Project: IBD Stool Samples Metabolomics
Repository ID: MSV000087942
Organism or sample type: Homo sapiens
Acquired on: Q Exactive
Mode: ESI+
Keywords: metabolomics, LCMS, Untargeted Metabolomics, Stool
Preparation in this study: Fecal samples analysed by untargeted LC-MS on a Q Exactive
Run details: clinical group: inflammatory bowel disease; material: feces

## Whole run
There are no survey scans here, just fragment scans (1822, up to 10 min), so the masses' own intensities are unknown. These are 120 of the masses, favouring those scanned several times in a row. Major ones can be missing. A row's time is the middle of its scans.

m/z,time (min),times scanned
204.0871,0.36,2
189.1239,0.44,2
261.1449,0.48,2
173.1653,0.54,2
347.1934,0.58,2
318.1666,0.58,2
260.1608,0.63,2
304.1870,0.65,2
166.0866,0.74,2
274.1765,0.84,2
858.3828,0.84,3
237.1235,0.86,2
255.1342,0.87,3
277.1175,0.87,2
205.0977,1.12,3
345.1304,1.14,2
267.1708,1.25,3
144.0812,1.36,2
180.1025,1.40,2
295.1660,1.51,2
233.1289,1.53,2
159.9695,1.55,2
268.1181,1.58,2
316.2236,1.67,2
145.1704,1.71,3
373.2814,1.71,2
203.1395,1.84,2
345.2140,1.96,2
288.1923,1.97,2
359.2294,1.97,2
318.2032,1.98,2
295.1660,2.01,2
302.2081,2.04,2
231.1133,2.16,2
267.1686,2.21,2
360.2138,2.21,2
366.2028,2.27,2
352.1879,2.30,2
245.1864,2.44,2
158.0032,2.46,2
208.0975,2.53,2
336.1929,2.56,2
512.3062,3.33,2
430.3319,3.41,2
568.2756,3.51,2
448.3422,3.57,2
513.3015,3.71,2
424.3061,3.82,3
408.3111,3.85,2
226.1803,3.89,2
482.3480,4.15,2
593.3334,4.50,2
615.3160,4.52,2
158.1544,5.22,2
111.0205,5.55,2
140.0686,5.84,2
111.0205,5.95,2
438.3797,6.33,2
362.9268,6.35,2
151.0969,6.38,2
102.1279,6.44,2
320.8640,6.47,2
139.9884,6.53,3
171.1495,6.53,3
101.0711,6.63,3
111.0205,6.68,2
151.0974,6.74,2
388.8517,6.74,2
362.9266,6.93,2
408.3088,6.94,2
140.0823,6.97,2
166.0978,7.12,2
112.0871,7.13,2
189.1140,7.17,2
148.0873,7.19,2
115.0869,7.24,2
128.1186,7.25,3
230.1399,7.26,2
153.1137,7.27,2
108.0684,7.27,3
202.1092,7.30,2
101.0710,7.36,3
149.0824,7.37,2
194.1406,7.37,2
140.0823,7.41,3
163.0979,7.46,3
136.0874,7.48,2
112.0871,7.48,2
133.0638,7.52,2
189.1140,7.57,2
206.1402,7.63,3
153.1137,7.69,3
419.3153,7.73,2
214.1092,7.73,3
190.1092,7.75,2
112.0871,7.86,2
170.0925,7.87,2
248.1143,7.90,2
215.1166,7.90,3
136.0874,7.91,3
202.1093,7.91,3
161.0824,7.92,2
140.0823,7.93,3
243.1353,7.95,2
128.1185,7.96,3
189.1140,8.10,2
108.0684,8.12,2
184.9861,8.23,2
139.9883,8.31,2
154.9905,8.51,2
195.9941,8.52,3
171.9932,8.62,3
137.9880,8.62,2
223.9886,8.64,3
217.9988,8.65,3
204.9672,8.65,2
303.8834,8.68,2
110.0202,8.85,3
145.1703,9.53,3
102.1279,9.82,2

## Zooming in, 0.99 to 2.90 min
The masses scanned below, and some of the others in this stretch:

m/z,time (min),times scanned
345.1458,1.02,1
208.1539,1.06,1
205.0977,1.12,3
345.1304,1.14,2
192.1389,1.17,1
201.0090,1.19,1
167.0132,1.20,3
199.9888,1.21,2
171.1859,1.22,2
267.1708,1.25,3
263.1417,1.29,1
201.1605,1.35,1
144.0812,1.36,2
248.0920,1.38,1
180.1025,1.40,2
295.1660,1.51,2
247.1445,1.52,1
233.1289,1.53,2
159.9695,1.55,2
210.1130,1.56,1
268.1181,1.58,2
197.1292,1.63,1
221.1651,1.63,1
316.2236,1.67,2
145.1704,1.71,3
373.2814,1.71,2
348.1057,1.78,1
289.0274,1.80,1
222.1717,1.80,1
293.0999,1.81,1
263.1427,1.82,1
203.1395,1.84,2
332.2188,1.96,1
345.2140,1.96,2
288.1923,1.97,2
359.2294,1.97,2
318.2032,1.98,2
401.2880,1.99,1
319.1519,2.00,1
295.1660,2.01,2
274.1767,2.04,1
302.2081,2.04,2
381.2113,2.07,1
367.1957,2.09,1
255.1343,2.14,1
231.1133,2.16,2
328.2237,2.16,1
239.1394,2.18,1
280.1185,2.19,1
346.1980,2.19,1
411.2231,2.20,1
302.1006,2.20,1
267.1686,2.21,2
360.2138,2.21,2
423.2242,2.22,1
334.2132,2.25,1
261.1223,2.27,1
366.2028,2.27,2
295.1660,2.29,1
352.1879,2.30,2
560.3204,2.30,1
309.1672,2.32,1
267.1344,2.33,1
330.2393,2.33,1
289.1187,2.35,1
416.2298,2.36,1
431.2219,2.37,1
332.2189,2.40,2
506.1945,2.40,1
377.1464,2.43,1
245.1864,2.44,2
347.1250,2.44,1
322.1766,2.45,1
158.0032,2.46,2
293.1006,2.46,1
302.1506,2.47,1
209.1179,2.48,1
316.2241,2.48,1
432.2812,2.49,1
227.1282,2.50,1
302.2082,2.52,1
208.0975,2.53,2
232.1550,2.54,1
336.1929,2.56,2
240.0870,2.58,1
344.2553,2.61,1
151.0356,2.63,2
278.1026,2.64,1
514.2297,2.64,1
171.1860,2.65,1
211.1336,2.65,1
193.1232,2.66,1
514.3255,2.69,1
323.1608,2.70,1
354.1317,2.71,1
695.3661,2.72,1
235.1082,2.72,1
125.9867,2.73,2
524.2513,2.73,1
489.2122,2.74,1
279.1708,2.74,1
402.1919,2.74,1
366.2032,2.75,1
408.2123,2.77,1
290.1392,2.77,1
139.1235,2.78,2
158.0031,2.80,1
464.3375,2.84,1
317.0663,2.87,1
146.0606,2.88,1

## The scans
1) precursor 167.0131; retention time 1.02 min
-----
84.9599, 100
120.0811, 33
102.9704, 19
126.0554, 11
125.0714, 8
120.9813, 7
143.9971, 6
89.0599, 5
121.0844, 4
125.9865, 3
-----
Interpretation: Probably not a sample metabolite as such: calcium adduct ion, CaC5H7N2O2+. (p = 0.86)

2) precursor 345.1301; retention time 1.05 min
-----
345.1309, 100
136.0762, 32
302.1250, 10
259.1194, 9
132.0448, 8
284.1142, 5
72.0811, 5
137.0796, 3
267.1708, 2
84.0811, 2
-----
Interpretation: Precursor loses HNCO to 302.1250. Fragments with one fitting formula: 136.0762 C8H10NO+, 84.0811 C5H10N+, 72.0811 C4H10N+. Possible markers: 136.0762 (tyrosine immonium). Ranked ion formulas (unconfirmed): C15H25N2O3S2+, score 0.16. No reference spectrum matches.

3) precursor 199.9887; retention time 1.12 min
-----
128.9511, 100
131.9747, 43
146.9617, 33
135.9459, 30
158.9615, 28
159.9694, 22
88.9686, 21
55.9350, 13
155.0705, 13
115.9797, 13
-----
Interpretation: Reads as inorganic or metal-containing ion. (p = 0.80)

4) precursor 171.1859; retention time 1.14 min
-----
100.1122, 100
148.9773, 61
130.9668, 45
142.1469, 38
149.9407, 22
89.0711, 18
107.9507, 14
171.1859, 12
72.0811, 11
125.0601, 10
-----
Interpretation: Composition C10H23N2+; not identified further. This scan alone may not settle the call.

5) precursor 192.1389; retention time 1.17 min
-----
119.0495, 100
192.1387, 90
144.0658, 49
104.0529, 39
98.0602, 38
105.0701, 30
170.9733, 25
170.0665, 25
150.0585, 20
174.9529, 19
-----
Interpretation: Likely formula C12H17NO ([M+H]+, ion C12H18NO+).

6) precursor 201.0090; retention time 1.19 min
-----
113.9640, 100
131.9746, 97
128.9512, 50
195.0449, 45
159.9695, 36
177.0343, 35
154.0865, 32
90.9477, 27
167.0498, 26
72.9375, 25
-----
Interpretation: Reads as inorganic or metal-containing ion. (p = 0.80)

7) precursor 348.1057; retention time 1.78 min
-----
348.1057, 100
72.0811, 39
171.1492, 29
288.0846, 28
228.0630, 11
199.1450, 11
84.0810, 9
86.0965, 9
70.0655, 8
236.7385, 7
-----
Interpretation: Precursor loses C2H4O2 to 288.0846. Fragments with one fitting formula: 86.0965 C5H12N+, 84.0810 C5H10N+, 72.0811 C4H10N+, 70.0655 C4H8N+. Possible markers: 86.0965 (leucine or isoleucine immonium), 84.0810 (lysine or pipecolate immonium), 70.0655 (proline immonium). No formula scored well. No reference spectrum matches.

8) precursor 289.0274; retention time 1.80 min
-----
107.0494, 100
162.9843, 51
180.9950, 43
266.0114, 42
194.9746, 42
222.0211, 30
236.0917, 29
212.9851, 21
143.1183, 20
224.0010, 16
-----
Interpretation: Fragments with one fitting formula: 107.0494 C7H7O+. No formula scored well. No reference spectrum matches.

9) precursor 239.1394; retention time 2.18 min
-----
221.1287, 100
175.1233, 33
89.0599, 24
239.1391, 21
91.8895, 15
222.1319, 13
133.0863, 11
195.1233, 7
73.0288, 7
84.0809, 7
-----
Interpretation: Likely formula C12H18N2O3 ([M+H]+, ion C12H19N2O3+). (p = 0.87). Likely class: Carboxylic acids and derivatives.
Peak assignments: 73.0288 = C3H5O2+ | 84.0809 = C5H10N+ | 175.1233 = C11H15N2+ | 221.1287 = C12H17N2O2+ | 239.1391 = C12H19N2O3+ (precursor)

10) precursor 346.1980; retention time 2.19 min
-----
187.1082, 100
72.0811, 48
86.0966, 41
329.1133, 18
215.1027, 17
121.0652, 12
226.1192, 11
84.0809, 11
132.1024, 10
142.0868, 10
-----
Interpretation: Likely formula C15H27N3O6 ([M+H]+, ion C15H28N3O6+). (p = 0.96).
Peak assignments: 72.0811 = C4H10N+ | 84.0809 = C5H10N+ | 86.0966 = C5H12N+ | 121.0652 = C8H9O+ | 132.1024 = C6H14NO2+ | 142.0868 = C7H12NO2+ | 187.1082 = C8H15N2O3+ | 215.1027 = C9H15N2O4+ | 226.1192 = C10H16N3O3+

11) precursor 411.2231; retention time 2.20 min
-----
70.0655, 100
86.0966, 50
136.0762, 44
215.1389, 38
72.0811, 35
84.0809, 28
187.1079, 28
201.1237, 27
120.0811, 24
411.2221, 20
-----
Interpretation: Fragments with one fitting formula: 136.0762 C8H10NO+, 120.0811 C8H10N+, 86.0966 C5H12N+, 84.0809 C5H10N+, 72.0811 C4H10N+, 70.0655 C4H8N+. Possible markers: 136.0762 (tyrosine immonium), 120.0811 (phenylalanine immonium), 86.0966 (leucine or isoleucine immonium). No formula scored well. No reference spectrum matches.

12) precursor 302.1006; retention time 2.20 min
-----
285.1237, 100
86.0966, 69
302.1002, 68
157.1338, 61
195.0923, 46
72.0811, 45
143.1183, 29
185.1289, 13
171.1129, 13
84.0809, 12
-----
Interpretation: Best ion formula, uncertain: C12H20N3O2S2+. This scan alone may not settle the call. (p = 0.66).
Peak assignments: 72.0811 = C4H10N+ | 84.0809 = C5H10N+ | 86.0966 = C5H12N+ | 143.1183 = C7H15N2O+ | 157.1338 = C8H17N2O+ | 171.1129 = C8H15N2O2+ | 185.1289 = C9H17N2O2+ | 302.1002 = C12H20N3O2S2+ (precursor)

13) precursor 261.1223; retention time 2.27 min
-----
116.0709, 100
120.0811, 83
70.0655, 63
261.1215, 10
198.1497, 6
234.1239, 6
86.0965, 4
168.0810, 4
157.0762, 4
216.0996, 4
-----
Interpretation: Likely cyclo(tyrosyl-prolyl), O=C1NC(Cc2ccc(O)cc2)C(=O)N2CCCC12 or a close isomer (C14H16N2O3, [M+H]+). (p = 0.71). Likely class: Carboxylic acids and derivatives.
Peak assignments: 70.0655 = C4H8N+ | 86.0965 = C5H12N+ | 116.0709 = C5H10NO2+ | 120.0811 = C8H10N+ | 261.1215 = C14H17N2O3+ (precursor)

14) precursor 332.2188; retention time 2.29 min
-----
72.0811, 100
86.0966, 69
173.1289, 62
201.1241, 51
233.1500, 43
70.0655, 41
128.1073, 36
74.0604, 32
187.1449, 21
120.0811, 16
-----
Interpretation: Likely formula C15H29N3O5 ([M+H]+, ion C15H30N3O5+). (p = 0.98).
Peak assignments: 70.0655 = C4H8N+ | 72.0811 = C4H10N+ | 74.0604 = C3H8NO+ | 86.0966 = C5H12N+ | 120.0811 = C8H10N+ | 128.1073 = C7H14NO+ | 173.1289 = C8H17N2O2+ | 187.1449 = C9H19N2O2+ | 201.1241 = C9H17N2O3+ | 233.1500 = C10H21N2O4+
Candidates for C15H29N3O5 [M+H]+, with the chance of each: Val-Thr-Leu, CC(C)CC(NC(=O)C(NC(=O)C(N)C(C)C)C(C)O)C(=O)O, p=13% | Val-Thr-Ile, CCC(C)C(NC(=O)C(NC(=O)C(N)C(C)C)C(C)O)C(=O)O, p=5% | something else, p=82%

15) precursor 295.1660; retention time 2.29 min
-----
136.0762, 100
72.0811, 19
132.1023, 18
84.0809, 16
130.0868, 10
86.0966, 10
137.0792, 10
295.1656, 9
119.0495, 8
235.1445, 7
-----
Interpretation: Likely formula C15H22N2O4 ([M+H]+, ion C15H23N2O4+). (p = 0.98). Likely class: Carboxylic acids and derivatives.
Peak assignments: 72.0811 = C4H10N+ | 84.0809 = C5H10N+ | 86.0966 = C5H12N+ | 119.0495 = C8H7O+ | 130.0868 = C6H12NO2+ | 132.1023 = C6H14NO2+ | 136.0762 = C8H10NO+ | 235.1445 = C13H19N2O2+ | 295.1656 = C15H23N2O4+ (precursor)

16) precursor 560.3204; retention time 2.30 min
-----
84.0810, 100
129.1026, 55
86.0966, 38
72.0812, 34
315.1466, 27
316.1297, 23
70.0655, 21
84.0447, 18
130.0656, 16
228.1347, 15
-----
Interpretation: Fragments with one fitting formula: 130.0656 C9H8N+, 129.1026 C6H13N2O+, 86.0966 C5H12N+, 84.0810 C5H10N+, 84.0447 C4H6NO+, 72.0812 C4H10N+, 70.0655 C4H8N+. Possible markers: 130.0656 (indole methylene), 86.0966 (leucine or isoleucine immonium), 84.0810 (lysine or pipecolate immonium). No formula scored well. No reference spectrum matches.

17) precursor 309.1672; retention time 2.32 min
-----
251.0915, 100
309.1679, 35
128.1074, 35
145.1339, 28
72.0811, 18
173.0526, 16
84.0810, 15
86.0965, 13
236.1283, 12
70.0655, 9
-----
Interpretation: Fragments with one fitting formula: 145.1339 C7H17N2O+, 128.1074 C7H14NO+, 86.0965 C5H12N+, 84.0810 C5H10N+, 72.0811 C4H10N+, 70.0655 C4H8N+. Possible markers: 84.0810 (lysine or pipecolate immonium). No formula scored well. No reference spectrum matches.

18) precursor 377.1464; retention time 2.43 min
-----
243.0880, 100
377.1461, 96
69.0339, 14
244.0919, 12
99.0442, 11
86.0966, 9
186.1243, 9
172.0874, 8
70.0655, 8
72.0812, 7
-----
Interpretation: C17H20N4O6, [M+H]+: Riboflavin or an isomer (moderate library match). Cc1cc2nc3c(=O)[nH]c(=O)nc-3n(CC(O)C(O)C(O)CO)c2cc1C. Compound class: Organoheterocyclic compounds / Pteridines and derivatives.
Peak assignments: 69.0339 = C4H5O+ | 99.0442 = C5H7O2+ | 172.0874 = C10H10N3+ | 243.0880 = C12H11N4O2+ | 377.1461 = C17H21N4O6+ (precursor)

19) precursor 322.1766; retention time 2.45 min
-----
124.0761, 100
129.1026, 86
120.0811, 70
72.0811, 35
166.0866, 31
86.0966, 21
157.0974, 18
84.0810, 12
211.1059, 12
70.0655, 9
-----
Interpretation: Likely formula C16H23N3O4 ([M+H]+, ion C16H24N3O4+). (p = 0.98).
Peak assignments: 70.0655 = C4H8N+ | 72.0811 = C4H10N+ | 84.0810 = C5H10N+ | 86.0966 = C5H12N+ | 120.0811 = C8H10N+ | 124.0761 = C7H10NO+ | 129.1026 = C6H13N2O+ | 157.0974 = C7H13N2O2+ | 166.0866 = C9H12NO2+

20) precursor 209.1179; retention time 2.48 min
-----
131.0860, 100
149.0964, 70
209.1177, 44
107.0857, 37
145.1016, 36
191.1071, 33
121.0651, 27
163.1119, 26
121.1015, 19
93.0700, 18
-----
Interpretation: Composition C12H17O3+; not identified further. (p = 1.00).
Peak assignments: 93.0700 = C7H9+ | 107.0857 = C8H11+ | 121.0651 = C8H9O+ | 121.1015 = C9H13+ | 131.0860 = C10H11+ | 145.1016 = C11H13+ | 149.0964 = C10H13O+ | 163.1119 = C11H15O+ | 191.1071 = C12H15O2+ | 209.1177 = C12H17O3+ (precursor)

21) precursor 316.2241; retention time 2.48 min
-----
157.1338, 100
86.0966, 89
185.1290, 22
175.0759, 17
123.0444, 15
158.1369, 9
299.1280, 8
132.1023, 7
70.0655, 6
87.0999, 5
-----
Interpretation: Likely formula C15H29N3O4 ([M+H]+, ion C15H30N3O4+). (p = 0.97).
Peak assignments: 70.0655 = C4H8N+ | 86.0966 = C5H12N+ | 123.0444 = C7H7O2+ | 132.1023 = C6H14NO2+ | 157.1338 = C8H17N2O+ | 185.1290 = C9H17N2O2+
Candidates for C15H29N3O4 [M+H]+, with the chance of each: Ala-Ile-Ile, CCC(C)C(NC(=O)C(NC(=O)C(C)N)C(C)CC)C(=O)O, p=8% | Ala-Ile-Leu, CCC(C)C(NC(=O)C(C)N)C(=O)NC(CC(C)C)C(=O)O, p=6% | Ala-Leu-Ile, CCC(C)C(NC(=O)C(CC(C)C)NC(=O)C(C)N)C(=O)O, p=5% | Ala-Leu-Leu, CC(C)CC(NC(=O)C(CC(C)C)NC(=O)C(C)N)C(=O)O, p=3% | something else, p=78%

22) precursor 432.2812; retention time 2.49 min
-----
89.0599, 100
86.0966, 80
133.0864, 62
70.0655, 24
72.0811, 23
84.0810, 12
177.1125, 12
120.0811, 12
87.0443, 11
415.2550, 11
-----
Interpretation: Composition C18H42NO10+; not identified further. (p = 1.00). Likely class: Organooxygen compounds.
Peak assignments: 87.0443 = C4H7O2+ | 89.0599 = C4H9O2+ | 133.0864 = C6H13O3+ | 177.1125 = C8H17O4+ | 415.2550 = C18H39O10+

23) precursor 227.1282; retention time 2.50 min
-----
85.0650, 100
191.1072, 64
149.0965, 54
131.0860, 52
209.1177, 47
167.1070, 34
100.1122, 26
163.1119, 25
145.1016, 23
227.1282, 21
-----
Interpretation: Likely 12-hydroxyjasmonic acid, O=C(O)CC1CCC(=O)C1CC=CCCO (C12H18O4, [M+H]+). (p = 0.87). Likely class: Fatty Acyls.
Peak assignments: 85.0650 = C5H9O+ (*CC=CCCO) | 131.0860 = C10H11+ | 145.1016 = C11H13+ | 149.0965 = C10H13O+ | 163.1119 = C11H15O+ | 167.1070 = C10H15O2+ (*C1CCC(=O)C1CC=CCCO) | 191.1072 = C12H15O2+ | 209.1177 = C12H17O3+ | 227.1282 = C12H19O4+ (precursor)
Candidates for C12H18O4 [M+H]+, with the chance of each: 12-hydroxyjasmonic acid, O=C(O)CC1CCC(=O)C1CC=CCCO, p=87% | 5-[2-(5-acetyloxolan-2-yl)ethyl]oxolan-2-one, CC(=O)C1CCC(CCC2CCC(=O)O2)O1, p=3% | something else, p=10%

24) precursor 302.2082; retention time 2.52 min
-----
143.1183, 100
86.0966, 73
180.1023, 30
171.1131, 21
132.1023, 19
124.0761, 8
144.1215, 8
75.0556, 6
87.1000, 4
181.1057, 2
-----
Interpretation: Likely formula C14H27N3O4 ([M+H]+, ion C14H28N3O4+). (p = 0.98).
Peak assignments: 75.0556 = C2H7N2O+ | 86.0966 = C5H12N+ | 124.0761 = C7H10NO+ | 132.1023 = C6H14NO2+ | 143.1183 = C7H15N2O+ | 171.1131 = C8H15N2O2+
Candidates for C14H27N3O4 [M+H]+, with the chance of each: Gly-Ile-Ile, CCC(C)C(NC(=O)C(NC(=O)CN)C(C)CC)C(=O)O, p=17% | Gly-Leu-Ile, CCC(C)C(NC(=O)C(CC(C)C)NC(=O)CN)C(=O)O, p=5% | Gly-Ile-Leu, CCC(C)C(NC(=O)CN)C(=O)NC(CC(C)C)C(=O)O, p=4% | something else, p=74%

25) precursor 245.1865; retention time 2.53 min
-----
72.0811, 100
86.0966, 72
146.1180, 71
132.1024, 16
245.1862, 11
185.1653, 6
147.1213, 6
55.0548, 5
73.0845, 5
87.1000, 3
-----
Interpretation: Likely formula C12H24N2O3 ([M+H]+, ion C12H25N2O3+). (p = 1.00). Likely class: Carboxylic acids and derivatives.
Peak assignments: 55.0548 = C4H7+ | 72.0811 = C4H10N+ | 86.0966 = C5H12N+ | 132.1024 = C6H14NO2+ | 146.1180 = C7H16NO2+ | 185.1653 = C10H21N2O+ | 245.1862 = C12H25N2O3+ (precursor)

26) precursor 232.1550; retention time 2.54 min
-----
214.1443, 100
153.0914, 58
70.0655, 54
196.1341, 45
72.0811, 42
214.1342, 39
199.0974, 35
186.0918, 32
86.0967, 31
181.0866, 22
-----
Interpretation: Composition C11H22NO4+; not identified further. This scan alone may not settle the call. (p = 0.97).
Peak assignments: 70.0655 = C4H8N+ | 72.0811 = C4H10N+ | 86.0967 = C5H12N+ | 153.0914 = C9H13O2+ | 196.1341 = C11H18NO2+ | 214.1443 = C11H20NO3+

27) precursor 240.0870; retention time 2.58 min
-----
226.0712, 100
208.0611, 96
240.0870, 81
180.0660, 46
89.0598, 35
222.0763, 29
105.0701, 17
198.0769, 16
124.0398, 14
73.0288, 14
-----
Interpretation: Likely formula C11H13NO5 ([M+H]+, ion C11H14NO5+). (p = 0.82).
Peak assignments: 73.0288 = C3H5O2+ | 89.0598 = C4H9O2+ | 105.0701 = C8H9+ | 124.0398 = C6H6NO2+ | 180.0660 = C9H10NO3+ | 198.0769 = C9H12NO4+ | 208.0611 = C10H10NO4+ | 222.0763 = C11H12NO4+ | 226.0712 = C10H12NO5+ | 240.0870 = C11H14NO5+ (precursor)
Candidates for C11H13NO5 [M+H]+, with the chance of each: methyl 2-formamido-4,5-dimethoxybenzoate, COC(=O)c1cc(OC)c(OC)cc1NC=O, p=24% | methyl 6-acetyl-4,5-dimethoxypyridine-2-carboxylate, COC(=O)c1cc(OC)c(OC)c(C(C)=O)n1, p=6% | monocillinol B, C=C1OC2C=C(C(=O)OC)CC(O)C2NC1=O, p=5% | something else, p=65%

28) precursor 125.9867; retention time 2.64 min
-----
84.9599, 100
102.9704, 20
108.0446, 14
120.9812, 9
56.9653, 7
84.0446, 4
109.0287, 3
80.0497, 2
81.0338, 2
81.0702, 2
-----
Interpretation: Probably not a sample metabolite as such: calcium adduct ion, CaC3H4NO2+. (p = 0.65)

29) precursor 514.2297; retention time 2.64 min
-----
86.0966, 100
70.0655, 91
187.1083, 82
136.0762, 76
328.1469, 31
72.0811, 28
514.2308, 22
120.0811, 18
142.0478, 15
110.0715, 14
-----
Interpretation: Likely formula C23H33N5O7 ([M+Na]+, ion C23H33N5NaO7+). This ion alone may not settle the call. (p = 0.85).
Peak assignments: 70.0655 = C4H8N+ | 72.0811 = C4H10N+ | 86.0966 = C5H12N+ | 110.0715 = C5H8N3+ | 120.0811 = C8H10N+ | 136.0762 = C8H10NO+ | 142.0478 = C4H9NNaO3+ | 187.1083 = C8H15N2O3+ | 514.2308 = C23H33N5NaO7+ (precursor)

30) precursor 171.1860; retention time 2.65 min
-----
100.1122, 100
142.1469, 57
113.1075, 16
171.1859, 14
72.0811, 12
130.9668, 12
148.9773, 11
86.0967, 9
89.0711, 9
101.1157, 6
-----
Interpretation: Likely formula C10H22N2 ([M+H]+, ion C10H23N2+). (p = 0.88).
Peak assignments: 72.0811 = C4H10N+ | 86.0967 = C5H12N+ | 100.1122 = C6H14N+ | 113.1075 = C6H13N2+ | 171.1859 = C10H23N2+ (precursor)
Candidates for C10H22N2 [M+H]+, with the chance of each: N,N,N',N'-tetraethylethene-1,2-diamine, CCN(C=CN(CC)CC)CC, p=17% | something else, p=83%

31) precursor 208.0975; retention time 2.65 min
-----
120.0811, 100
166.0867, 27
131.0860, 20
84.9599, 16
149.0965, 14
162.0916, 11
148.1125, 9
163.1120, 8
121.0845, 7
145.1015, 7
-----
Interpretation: [M+H]+ of C11H13NO3; best candidate, uncertain: N-acetylphenylalanine, CC(=O)NC(Cc1ccccc1)C(=O)O. (p = 0.58).
Peak assignments: 120.0811 = C8H10N+ | 131.0860 = C10H11+ | 149.0965 = C10H13O+ | 162.0916 = C10H12NO+ | 166.0867 = C9H12NO2+
Candidates for C11H13NO3 [M+H]+, with the chance of each: N-acetylphenylalanine, CC(=O)NC(Cc1ccccc1)C(=O)O, p=58% | something else, p=42%

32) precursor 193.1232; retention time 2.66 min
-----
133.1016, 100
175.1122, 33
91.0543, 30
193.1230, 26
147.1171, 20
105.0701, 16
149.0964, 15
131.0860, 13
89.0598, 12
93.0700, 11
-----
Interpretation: Composition C12H17O2+; not identified further. (p = 1.00).
Peak assignments: 91.0543 = C7H7+ | 93.0700 = C7H9+ | 105.0701 = C8H9+ | 131.0860 = C10H11+ | 133.1016 = C10H13+ | 147.1171 = C11H15+ | 149.0964 = C10H13O+ | 175.1122 = C12H15O+ | 193.1230 = C12H17O2+ (precursor)

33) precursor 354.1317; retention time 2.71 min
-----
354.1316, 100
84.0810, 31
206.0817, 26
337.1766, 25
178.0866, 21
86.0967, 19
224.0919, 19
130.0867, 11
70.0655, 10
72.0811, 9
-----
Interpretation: Likely formula C18H21NO5 ([M+Na]+, ion C18H21NNaO5+). This ion alone may not settle the call. (p = 0.86).
Peak assignments: 70.0655 = C4H8N+ | 72.0811 = C4H10N+ | 84.0810 = C5H10N+ | 86.0967 = C5H12N+ | 130.0867 = C6H12NO2+ | 178.0866 = C10H12NO2+ | 206.0817 = C11H12NO3+ | 224.0919 = C11H14NO4+ | 354.1316 = C18H21NNaO5+ (precursor)

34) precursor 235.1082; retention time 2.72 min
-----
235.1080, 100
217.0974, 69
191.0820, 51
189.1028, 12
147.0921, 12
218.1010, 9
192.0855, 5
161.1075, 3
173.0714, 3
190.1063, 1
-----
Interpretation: Composition C12H15N2O3+; not identified further. (p = 1.00).
Peak assignments: 147.0921 = C9H11N2+ | 161.1075 = C10H13N2+ | 173.0714 = C10H9N2O+ | 189.1028 = C11H13N2O+ | 191.0820 = C10H11N2O2+ | 217.0974 = C12H13N2O2+ | 235.1080 = C12H15N2O3+ (precursor)

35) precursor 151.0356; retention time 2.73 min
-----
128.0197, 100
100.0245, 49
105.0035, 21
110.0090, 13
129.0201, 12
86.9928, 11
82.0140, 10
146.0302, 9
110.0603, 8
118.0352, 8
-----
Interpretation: Probably not a sample metabolite as such: magnesium adduct ion, MgC5H7N2O2+. (p = 0.79)

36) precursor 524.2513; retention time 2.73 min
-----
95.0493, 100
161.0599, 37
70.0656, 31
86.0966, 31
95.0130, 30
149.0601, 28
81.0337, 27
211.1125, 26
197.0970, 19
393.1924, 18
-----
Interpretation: Fragments with one fitting formula: 95.0493 C6H7O+, 95.0130 C5H3O2+, 86.0966 C5H12N+, 81.0337 C5H5O+, 70.0656 C4H8N+. Possible markers: 86.0966 (leucine or isoleucine immonium), 70.0656 (proline immonium). Ranked ion formulas (unconfirmed): C26H38NO10+, score 0.29. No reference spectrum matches.

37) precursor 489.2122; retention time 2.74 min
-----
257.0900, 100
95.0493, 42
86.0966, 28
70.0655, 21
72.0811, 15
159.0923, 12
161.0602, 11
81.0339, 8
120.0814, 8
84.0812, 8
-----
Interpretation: Fragments with one fitting formula: 159.0923 C10H11N2+, 120.0814 C8H10N+, 95.0493 C6H7O+, 86.0966 C5H12N+, 84.0812 C5H10N+, 81.0339 C5H5O+, 72.0811 C4H10N+, 70.0655 C4H8N+. Possible markers: 86.0966 (leucine or isoleucine immonium), 70.0655 (proline immonium). No formula scored well. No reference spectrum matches.

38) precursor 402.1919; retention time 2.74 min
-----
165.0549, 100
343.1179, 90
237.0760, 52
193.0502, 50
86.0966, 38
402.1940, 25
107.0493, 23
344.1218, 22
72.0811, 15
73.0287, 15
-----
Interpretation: Best ion formula, uncertain: C22H28NO6+. (p = 0.82).
Peak assignments: 72.0811 = C4H10N+ | 73.0287 = C3H5O2+ | 86.0966 = C5H12N+ | 107.0493 = C7H7O+ | 165.0549 = C9H9O3+ | 193.0502 = C10H9O4+ | 237.0760 = C12H13O5+ | 343.1179 = C19H19O6+ | 402.1940 = C22H28NO6+ (precursor)

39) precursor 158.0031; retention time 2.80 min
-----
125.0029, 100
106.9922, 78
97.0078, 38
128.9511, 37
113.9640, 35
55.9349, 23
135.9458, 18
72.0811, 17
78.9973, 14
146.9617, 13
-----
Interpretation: No formula scored well. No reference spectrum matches.

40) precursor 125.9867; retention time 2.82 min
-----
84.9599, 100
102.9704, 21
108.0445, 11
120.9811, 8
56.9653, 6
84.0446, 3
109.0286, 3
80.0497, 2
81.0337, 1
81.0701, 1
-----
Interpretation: Probably not a sample metabolite as such: calcium adduct ion, CaC3H4NO2+. (p = 0.65)

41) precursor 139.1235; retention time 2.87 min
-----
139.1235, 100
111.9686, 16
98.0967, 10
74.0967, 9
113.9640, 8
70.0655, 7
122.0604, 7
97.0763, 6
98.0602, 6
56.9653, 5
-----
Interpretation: Best ion formula, uncertain: C8H15N2+. This scan alone may not settle the call.

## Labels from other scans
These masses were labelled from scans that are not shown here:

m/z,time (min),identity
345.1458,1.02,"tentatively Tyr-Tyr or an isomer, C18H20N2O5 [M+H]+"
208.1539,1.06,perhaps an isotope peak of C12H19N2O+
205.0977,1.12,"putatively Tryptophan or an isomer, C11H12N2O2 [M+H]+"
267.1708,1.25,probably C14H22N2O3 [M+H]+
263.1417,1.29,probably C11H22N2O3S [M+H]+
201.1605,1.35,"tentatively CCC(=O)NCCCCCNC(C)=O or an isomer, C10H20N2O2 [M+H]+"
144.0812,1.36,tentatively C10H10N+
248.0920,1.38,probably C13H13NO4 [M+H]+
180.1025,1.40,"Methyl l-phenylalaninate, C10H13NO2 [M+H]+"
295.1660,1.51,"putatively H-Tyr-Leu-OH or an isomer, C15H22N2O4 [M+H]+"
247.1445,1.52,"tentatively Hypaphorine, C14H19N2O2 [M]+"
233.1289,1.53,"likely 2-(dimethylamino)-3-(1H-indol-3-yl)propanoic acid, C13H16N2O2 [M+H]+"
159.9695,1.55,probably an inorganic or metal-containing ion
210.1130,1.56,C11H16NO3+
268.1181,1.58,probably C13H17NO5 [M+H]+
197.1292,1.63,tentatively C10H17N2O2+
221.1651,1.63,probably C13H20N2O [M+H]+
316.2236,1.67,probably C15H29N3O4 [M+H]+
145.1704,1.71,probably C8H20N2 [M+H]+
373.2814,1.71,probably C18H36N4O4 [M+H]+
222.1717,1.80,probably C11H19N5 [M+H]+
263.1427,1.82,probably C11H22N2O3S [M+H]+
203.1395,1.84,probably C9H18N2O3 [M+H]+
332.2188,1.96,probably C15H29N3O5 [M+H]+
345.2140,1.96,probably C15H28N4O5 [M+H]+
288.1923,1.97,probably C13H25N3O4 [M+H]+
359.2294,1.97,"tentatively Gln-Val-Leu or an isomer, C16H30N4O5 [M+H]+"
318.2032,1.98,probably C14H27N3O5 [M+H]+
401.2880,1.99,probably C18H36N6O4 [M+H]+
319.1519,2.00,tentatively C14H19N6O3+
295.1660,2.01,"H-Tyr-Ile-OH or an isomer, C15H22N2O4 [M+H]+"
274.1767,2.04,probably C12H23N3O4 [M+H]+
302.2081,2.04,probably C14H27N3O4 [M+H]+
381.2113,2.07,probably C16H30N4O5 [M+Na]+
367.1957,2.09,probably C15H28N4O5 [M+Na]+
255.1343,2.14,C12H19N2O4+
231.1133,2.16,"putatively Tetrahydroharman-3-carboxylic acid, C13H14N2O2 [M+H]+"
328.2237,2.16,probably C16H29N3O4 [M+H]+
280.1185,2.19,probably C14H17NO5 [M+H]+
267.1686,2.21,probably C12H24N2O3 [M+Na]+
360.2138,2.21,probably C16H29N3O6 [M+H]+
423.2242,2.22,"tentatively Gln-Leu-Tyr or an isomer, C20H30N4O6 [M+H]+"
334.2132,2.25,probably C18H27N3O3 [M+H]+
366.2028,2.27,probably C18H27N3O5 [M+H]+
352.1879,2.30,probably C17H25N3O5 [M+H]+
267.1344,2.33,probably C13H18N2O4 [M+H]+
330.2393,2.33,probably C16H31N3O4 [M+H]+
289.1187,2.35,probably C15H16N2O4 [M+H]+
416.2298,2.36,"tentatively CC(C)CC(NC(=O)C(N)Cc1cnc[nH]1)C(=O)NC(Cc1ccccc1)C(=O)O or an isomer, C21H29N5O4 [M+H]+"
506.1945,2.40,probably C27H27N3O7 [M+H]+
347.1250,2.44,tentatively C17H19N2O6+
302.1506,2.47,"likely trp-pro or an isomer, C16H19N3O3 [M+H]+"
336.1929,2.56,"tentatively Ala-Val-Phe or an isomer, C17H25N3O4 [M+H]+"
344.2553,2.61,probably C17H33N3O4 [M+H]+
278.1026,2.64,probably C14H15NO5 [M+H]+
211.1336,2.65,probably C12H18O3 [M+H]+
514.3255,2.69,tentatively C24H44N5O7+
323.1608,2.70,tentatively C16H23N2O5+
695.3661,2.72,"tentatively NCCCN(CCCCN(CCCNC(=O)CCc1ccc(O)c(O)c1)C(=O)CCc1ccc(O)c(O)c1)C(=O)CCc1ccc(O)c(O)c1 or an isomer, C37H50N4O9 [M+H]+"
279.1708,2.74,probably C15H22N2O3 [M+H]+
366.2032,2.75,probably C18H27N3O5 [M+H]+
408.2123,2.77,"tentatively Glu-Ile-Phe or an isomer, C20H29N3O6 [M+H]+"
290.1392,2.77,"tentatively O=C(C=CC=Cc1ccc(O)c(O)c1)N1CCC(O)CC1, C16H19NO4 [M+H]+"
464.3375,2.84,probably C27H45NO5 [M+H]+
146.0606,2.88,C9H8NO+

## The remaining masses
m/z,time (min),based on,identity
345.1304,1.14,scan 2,unlabelled
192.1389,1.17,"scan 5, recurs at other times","probably C12H17NO [M+H]+ (perhaps background, or a peak's tail)"
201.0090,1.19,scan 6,probably an inorganic or metal-containing ion
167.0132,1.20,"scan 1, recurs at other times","probably a calcium adduct ion (perhaps background, or a peak's tail)"
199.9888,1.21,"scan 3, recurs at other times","probably an inorganic or metal-containing ion (perhaps background, or a peak's tail)"
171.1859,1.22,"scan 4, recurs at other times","probably C10H23N2+ (perhaps background, or a peak's tail)"
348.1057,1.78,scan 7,unlabelled
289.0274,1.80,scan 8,unlabelled
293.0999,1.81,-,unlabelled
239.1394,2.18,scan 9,probably C12H18N2O3 [M+H]+
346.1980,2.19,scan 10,probably C15H27N3O6 [M+H]+
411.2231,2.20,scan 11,unlabelled
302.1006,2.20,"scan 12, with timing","tentatively C12H20N3O2S2+, though it may just be [M+Na]+ of the molecule that gives 280.1185 (C14H17NO5)"
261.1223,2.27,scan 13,"likely cyclo(tyrosyl-prolyl) or an isomer, C14H16N2O3 [M+H]+"
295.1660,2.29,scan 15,probably C15H22N2O4 [M+H]+
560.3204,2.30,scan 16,unlabelled
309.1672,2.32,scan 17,unlabelled
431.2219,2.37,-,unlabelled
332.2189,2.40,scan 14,probably C15H29N3O5 [M+H]+
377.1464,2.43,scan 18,"tentatively Riboflavin or an isomer, C17H20N4O6 [M+H]+"
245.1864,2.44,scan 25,probably C12H24N2O3 [M+H]+
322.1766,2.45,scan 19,probably C16H23N3O4 [M+H]+
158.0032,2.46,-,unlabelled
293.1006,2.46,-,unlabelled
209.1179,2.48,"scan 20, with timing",probably [M+H-H2O]+ of the molecule that gives 227.1282 (likely 12-hydroxyjasmonic acid)
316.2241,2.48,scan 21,probably C15H29N3O4 [M+H]+
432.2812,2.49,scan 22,C18H42NO10+
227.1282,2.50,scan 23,"likely 12-hydroxyjasmonic acid, C12H18O4 [M+H]+"
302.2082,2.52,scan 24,probably C14H27N3O4 [M+H]+
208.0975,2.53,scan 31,"tentatively N-acetylphenylalanine, C11H13NO3 [M+H]+"
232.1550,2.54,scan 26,probably C11H22NO4+
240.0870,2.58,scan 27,probably C11H13NO5 [M+H]+
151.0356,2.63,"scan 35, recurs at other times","probably a magnesium adduct ion (perhaps background, or a peak's tail)"
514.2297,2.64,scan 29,probably C23H33N5O7 [M+Na]+
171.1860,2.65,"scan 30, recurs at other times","probably C10H22N2 [M+H]+ (perhaps background, or a peak's tail)"
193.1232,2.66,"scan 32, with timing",probably [M+H-H2O]+ of the molecule that gives 211.1336 (C12H18O3)
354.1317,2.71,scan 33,probably C18H21NO5 [M+Na]+
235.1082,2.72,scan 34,C12H15N2O3+
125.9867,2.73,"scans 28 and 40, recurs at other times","probably a calcium adduct ion (perhaps background, or a peak's tail)"
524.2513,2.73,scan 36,unlabelled
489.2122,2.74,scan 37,unlabelled
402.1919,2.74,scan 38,tentatively C22H28NO6+
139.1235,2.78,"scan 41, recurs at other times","tentatively C8H15N2+ (perhaps background, or a peak's tail)"
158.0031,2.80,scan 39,unlabelled
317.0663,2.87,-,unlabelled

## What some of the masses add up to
- At 2.50 min, 2 masses probably come from one molecule, likely 12-hydroxyjasmonic acid (C12H18O4): 227.1282 [M+H]+ and 209.1179 [M+H-H2O]+.
- At 2.65 min, 2 masses probably come from one molecule, C12H18O3: 211.1336 [M+H]+ and 193.1232 [M+H-H2O]+.